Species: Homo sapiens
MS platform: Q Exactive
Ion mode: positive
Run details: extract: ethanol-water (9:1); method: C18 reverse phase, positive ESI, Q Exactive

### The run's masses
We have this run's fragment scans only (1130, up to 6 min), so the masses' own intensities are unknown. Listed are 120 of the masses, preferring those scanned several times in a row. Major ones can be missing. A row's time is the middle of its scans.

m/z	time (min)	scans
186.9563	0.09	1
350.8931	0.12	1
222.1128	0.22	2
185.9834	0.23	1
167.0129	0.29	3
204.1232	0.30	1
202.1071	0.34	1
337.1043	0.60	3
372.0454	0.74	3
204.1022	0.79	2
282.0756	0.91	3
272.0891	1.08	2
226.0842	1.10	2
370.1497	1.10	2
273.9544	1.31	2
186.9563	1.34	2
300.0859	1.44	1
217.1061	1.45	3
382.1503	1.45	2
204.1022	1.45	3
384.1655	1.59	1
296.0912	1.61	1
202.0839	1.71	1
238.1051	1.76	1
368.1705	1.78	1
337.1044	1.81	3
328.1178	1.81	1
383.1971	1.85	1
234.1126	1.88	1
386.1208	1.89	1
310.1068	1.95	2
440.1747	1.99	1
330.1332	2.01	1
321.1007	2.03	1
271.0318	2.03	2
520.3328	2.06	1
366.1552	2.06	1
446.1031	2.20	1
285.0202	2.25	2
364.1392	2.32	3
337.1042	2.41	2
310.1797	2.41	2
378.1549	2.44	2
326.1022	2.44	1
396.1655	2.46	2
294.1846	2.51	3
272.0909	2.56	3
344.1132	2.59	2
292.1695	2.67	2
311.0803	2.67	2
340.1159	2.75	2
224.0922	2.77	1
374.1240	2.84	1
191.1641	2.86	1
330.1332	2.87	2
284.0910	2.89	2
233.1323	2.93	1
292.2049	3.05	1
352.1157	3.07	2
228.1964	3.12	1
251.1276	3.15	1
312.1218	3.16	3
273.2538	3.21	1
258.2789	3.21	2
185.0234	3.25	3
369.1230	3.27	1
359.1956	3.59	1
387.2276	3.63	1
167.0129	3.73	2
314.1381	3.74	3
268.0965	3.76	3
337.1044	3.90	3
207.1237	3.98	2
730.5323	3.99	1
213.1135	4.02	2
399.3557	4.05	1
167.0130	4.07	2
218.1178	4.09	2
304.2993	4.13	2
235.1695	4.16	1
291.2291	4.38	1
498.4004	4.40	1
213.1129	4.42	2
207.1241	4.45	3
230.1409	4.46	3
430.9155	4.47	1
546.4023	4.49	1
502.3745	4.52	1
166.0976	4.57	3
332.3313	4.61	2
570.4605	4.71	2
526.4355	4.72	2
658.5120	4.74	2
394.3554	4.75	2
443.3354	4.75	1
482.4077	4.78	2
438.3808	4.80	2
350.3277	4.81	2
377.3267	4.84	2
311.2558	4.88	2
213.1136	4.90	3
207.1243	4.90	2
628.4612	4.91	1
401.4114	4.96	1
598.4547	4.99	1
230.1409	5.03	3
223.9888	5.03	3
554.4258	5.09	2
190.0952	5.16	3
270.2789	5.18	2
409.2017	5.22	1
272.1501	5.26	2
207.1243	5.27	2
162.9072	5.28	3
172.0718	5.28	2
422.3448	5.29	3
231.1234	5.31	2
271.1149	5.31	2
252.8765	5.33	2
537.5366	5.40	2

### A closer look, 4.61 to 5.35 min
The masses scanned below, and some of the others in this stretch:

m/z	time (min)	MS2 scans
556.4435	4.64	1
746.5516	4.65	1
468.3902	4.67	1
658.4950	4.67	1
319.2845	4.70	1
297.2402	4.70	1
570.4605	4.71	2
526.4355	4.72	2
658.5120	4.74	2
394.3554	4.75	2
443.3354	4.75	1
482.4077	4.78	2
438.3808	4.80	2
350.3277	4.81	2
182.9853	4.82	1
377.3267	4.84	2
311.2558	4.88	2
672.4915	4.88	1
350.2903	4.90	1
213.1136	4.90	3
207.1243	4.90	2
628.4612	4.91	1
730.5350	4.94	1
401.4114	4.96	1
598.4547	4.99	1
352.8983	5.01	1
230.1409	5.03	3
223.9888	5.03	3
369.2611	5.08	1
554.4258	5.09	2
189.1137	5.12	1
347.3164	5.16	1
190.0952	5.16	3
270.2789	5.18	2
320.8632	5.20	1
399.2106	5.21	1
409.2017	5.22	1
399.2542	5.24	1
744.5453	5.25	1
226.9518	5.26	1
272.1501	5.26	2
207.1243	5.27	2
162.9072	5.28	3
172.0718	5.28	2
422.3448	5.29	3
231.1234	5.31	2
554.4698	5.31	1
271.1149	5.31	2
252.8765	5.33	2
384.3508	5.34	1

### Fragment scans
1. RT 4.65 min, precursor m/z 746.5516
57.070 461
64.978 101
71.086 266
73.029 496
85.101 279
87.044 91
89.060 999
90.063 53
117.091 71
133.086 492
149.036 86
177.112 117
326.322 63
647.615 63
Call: Low-mass fragments fit 89.060 C4H9O2+, 87.044 C4H7O2+, 85.101 C6H13+, 73.029 C3H5O2+, 71.086 C5H11+, 57.070 C4H9+.

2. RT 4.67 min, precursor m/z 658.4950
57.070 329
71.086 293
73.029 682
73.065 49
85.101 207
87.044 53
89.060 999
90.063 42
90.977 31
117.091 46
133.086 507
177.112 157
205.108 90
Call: Low-mass fragments fit 89.060 C4H9O2+, 87.044 C4H7O2+, 85.101 C6H13+, 73.029 C3H5O2+, 71.086 C5H11+, 57.070 C4H9+.

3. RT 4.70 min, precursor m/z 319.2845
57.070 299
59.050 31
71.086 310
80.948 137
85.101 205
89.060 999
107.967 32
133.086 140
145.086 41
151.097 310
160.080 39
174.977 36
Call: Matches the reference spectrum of Triethylene Glycol Monododecyl Ether. Formula C18H38O4, ion [M+H]+, structure CCCCCCCCCCCCOCCOCCOCCO. Chain, branch and double-bond positions are not determined.
Annotated peaks: 57.070: C4H9+; 71.086: C5H11+; 85.101: C6H13+; 151.097: C6H15O4+

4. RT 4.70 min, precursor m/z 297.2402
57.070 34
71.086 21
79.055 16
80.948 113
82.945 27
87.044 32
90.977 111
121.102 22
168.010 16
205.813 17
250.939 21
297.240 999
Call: Low-mass fragments fit 87.044 C4H7O2+, 79.055 C6H7+, 71.086 C5H11+, 57.070 C4H9+.

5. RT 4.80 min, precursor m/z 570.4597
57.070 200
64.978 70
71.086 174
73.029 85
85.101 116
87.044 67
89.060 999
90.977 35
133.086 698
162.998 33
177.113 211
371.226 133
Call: C29H64NO9+; most likely C29H60O9 as [M+NH4]+. No structure assigned. (p = 0.93). Class: Organooxygen compounds.
Annotated peaks: 57.070: C4H9+; 71.086: C5H11+; 73.029: C3H5O2+; 85.101: C6H13+; 87.044: C4H7O2+; 89.060: C4H9O2+; 133.086: C6H13O3+; 177.113: C8H17O4+; 371.226: C16H35O9+
Ranked candidates for C29H60O9 [M+NH4]+: 0.26 CCCCCCCCCCCC(C)OCCOCCOCCOCCOCCOCCOCCOCCO; 0.14 CCCCCCCCCCCCCOCCOCCOCCOCCOCCOCCOCCOCCO; 0.04 CCCCCCCCCCC(CC)OCCOCCOCCOCCOCCOCCOCCOCCO (in silico); 0.03 CCCCCCC(CCCCCC)OCCOCCOCCOCCOCCOCCOCCOCCO (in silico); 0.53 not listed

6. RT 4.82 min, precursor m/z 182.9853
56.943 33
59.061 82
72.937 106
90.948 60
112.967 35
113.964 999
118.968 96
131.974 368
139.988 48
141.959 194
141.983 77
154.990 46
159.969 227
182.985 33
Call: Reads as inorganic or metal-containing ion. (p = 0.80)

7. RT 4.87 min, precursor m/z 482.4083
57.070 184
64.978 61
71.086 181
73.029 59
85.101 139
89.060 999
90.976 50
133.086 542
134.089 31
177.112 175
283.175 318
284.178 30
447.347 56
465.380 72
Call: C25H56NO7+; most likely C25H52O7 as [M+NH4]+. No structure assigned. (p = 0.98). Class: Organooxygen compounds.
Annotated peaks: 57.070: C4H9+; 71.086: C5H11+; 73.029: C3H5O2+; 85.101: C6H13+; 283.175: C12H27O7+; 465.380: C25H53O7+ (NH3 lost)

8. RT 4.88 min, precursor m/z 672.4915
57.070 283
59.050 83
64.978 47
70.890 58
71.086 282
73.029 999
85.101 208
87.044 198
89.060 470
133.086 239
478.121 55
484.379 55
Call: C33H70NO12+; most likely C33H66O12 as [M+NH4]+. No structure assigned. (p = 0.94).
Annotated peaks: 57.070: C4H9+; 59.050: C3H7O+; 71.086: C5H11+; 73.029: C3H5O2+; 85.101: C6H13+; 87.044: C4H7O2+; 89.060: C4H9O2+; 133.086: C6H13O3+

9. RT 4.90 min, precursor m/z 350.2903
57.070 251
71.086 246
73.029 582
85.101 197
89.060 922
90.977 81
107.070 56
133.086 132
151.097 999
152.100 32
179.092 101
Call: C18H40NO5+; most likely C18H36O5 as [M+NH4]+. No structure assigned. (p = 0.86). Class: Carboxylic acids and derivatives.
Annotated peaks: 57.070: C4H9+; 71.086: C5H11+; 73.029: C3H5O2+; 85.101: C6H13+; 107.070: C4H11O3+; 151.097: C6H15O4+; 179.092: C7H15O5+
Ranked candidates for C18H36O5 [M+NH4]+: 0.19 CCCCCCCCCCCOCCOCCOCCOC=O (in silico); 0.81 not listed

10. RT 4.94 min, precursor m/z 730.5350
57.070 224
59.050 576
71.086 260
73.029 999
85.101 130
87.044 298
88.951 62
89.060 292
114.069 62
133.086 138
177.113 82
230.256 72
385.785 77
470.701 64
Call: Low-mass fragments fit 89.060 C4H9O2+, 87.044 C4H7O2+, 85.101 C6H13+, 73.029 C3H5O2+, 71.086 C5H11+, 59.050 C3H7O+, 57.070 C4H9+. Candidate ion formulas, none certain: C40H77NO8P+, score 0.30.

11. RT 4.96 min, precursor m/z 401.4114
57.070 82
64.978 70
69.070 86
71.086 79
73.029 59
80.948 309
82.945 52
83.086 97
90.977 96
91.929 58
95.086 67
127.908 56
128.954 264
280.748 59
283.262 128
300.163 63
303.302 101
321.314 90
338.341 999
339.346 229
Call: Low-mass fragments fit 95.086 C7H11+, 83.086 C6H11+, 73.029 C3H5O2+, 71.086 C5H11+, 69.070 C5H9+, 57.070 C4H9+.

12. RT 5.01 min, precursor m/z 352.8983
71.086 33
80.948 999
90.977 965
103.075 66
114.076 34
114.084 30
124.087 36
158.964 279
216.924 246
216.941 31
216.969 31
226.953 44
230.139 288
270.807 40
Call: Reads as inorganic or metal-containing ion. (p = 0.80)

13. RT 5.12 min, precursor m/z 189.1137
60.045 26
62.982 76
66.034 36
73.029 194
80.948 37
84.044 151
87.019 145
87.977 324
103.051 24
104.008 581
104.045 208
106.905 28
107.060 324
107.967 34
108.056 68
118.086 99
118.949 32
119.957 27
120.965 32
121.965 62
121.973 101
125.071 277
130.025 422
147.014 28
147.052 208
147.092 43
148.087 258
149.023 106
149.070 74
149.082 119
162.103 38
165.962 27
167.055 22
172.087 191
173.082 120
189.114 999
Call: Ion formula C9H17O4+; adduct and structure open. May be an in-source fragment.

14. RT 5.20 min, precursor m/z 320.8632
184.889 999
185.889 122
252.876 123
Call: Reads as inorganic or metal-containing ion. (p = 0.80)

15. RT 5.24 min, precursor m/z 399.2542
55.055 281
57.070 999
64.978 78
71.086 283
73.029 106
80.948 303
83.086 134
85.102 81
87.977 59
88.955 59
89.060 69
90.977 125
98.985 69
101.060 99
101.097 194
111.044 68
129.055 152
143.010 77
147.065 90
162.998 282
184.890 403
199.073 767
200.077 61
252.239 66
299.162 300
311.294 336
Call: [M+H]+ of C18H39O7P, probably Tri(butoxyethyl)phosphate, CCCCOCCOP(=O)(OCCOCCCC)OCCOCCCC. A better scan would help confirm this. (p = 0.75).
Annotated peaks: 55.055: C4H7+; 57.070: C4H9+; 71.086: C5H11+; 73.029: C3H5O2+; 83.086: C6H11+; 85.102: C6H13+; 89.060: C4H9O2+; 98.985: H4O4P+; 101.060: C5H9O2+; 101.097: C6H13O+; 111.044: C6H7O2+; 129.055: C6H9O3+; 143.010: C2H8O5P+; 147.065: C6H11O4+; 199.073: C6H16O5P+; 299.162: C12H28O6P+
Ranked candidates for C18H39O7P [M+H]+: 0.75 Tri(butoxyethyl)phosphate, CCCCOCCOP(=O)(OCCOCCCC)OCCOCCCC; 0.25 not listed

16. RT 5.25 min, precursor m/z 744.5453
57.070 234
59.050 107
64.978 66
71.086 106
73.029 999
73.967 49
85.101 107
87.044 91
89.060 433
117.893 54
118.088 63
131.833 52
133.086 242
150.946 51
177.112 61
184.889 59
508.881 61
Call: Low-mass fragments fit 89.060 C4H9O2+, 87.044 C4H7O2+, 85.101 C6H13+, 73.029 C3H5O2+, 71.086 C5H11+, 59.050 C3H7O+, 57.070 C4H9+.

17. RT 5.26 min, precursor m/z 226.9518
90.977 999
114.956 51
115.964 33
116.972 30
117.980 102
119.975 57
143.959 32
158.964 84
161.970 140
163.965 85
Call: Reads as salt cluster ion. (p = 0.80)

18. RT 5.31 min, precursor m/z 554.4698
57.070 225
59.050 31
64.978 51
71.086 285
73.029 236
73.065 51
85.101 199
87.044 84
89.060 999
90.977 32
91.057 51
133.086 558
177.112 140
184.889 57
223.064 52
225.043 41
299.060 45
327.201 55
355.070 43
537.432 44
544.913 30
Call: Low-mass fragments fit 89.060 C4H9O2+, 87.044 C4H7O2+, 85.101 C6H13+, 73.029 C3H5O2+, 71.086 C5H11+, 57.070 C4H9+.

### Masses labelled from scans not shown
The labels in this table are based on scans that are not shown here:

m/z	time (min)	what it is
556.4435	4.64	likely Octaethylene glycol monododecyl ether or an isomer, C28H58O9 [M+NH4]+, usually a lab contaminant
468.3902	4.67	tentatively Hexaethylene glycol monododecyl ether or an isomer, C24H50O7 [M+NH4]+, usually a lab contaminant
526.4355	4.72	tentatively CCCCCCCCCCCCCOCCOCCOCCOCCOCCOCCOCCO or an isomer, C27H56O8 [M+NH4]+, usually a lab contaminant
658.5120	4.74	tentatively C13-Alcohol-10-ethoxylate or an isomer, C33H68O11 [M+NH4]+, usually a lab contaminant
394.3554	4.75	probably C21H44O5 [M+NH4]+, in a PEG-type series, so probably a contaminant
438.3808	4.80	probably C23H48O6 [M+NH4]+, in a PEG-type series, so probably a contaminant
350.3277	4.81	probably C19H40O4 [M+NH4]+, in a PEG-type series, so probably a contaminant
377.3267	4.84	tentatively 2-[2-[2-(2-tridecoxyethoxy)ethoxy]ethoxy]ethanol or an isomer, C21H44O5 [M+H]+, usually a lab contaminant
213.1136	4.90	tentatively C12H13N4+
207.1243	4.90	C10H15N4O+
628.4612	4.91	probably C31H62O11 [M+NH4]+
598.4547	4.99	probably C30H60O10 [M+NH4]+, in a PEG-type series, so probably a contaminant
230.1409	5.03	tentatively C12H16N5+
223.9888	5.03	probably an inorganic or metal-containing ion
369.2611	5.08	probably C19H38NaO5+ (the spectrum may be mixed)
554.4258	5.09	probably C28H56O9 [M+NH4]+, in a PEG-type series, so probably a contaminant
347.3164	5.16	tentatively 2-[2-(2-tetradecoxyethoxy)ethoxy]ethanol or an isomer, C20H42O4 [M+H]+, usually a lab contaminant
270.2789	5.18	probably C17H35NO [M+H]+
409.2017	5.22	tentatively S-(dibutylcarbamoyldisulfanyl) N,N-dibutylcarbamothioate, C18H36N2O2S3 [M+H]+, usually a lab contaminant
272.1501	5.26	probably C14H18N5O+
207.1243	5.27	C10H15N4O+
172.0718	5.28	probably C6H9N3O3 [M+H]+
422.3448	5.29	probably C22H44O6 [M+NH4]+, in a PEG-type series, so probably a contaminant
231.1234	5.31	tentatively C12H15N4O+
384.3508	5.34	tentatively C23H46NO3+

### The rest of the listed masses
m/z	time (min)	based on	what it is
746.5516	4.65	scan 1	unlabelled
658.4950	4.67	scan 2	unlabelled
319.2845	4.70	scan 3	putatively Triethylene Glycol Monododecyl Ether or an isomer, C18H38O4 [M+H]+, usually a lab contaminant
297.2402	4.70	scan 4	unlabelled
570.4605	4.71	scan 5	probably C29H60O9 [M+NH4]+, in a PEG-type series, so probably a contaminant
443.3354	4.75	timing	probably [M+Na]+ of the molecule that gives 438.3808 (C23H48O6), in a PEG-type series, so probably a contaminant
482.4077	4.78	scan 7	probably C25H52O7 [M+NH4]+, in a PEG-type series, so probably a contaminant
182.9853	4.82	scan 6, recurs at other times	probably an inorganic or metal-containing ion (perhaps background, or a peak's tail)
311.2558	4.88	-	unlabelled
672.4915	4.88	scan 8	probably C33H66O12 [M+NH4]+
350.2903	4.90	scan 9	probably C18H36O5 [M+NH4]+
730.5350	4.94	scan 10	unlabelled
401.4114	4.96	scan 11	unlabelled
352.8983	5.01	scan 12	probably an inorganic or metal-containing ion
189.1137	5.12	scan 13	probably C9H17O4+
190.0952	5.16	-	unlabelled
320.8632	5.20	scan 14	probably an inorganic or metal-containing ion
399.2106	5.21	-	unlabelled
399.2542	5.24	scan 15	likely Tri(butoxyethyl)phosphate, C18H39O7P [M+H]+, usually a lab contaminant
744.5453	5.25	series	likely a PEG-type polymer or detergent, one of a series 44.026 Da apart in neutral mass
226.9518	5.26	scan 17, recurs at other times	probably a salt cluster ion (perhaps background, or a peak's tail)
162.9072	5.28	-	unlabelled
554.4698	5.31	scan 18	unlabelled
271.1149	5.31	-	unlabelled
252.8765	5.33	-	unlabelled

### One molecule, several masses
- At 4.80 min, 2 masses probably come from one molecule, C23H48O6, in a PEG-type series, so probably a contaminant: 438.3808 [M+NH4]+ and 443.3354 [M+Na]+.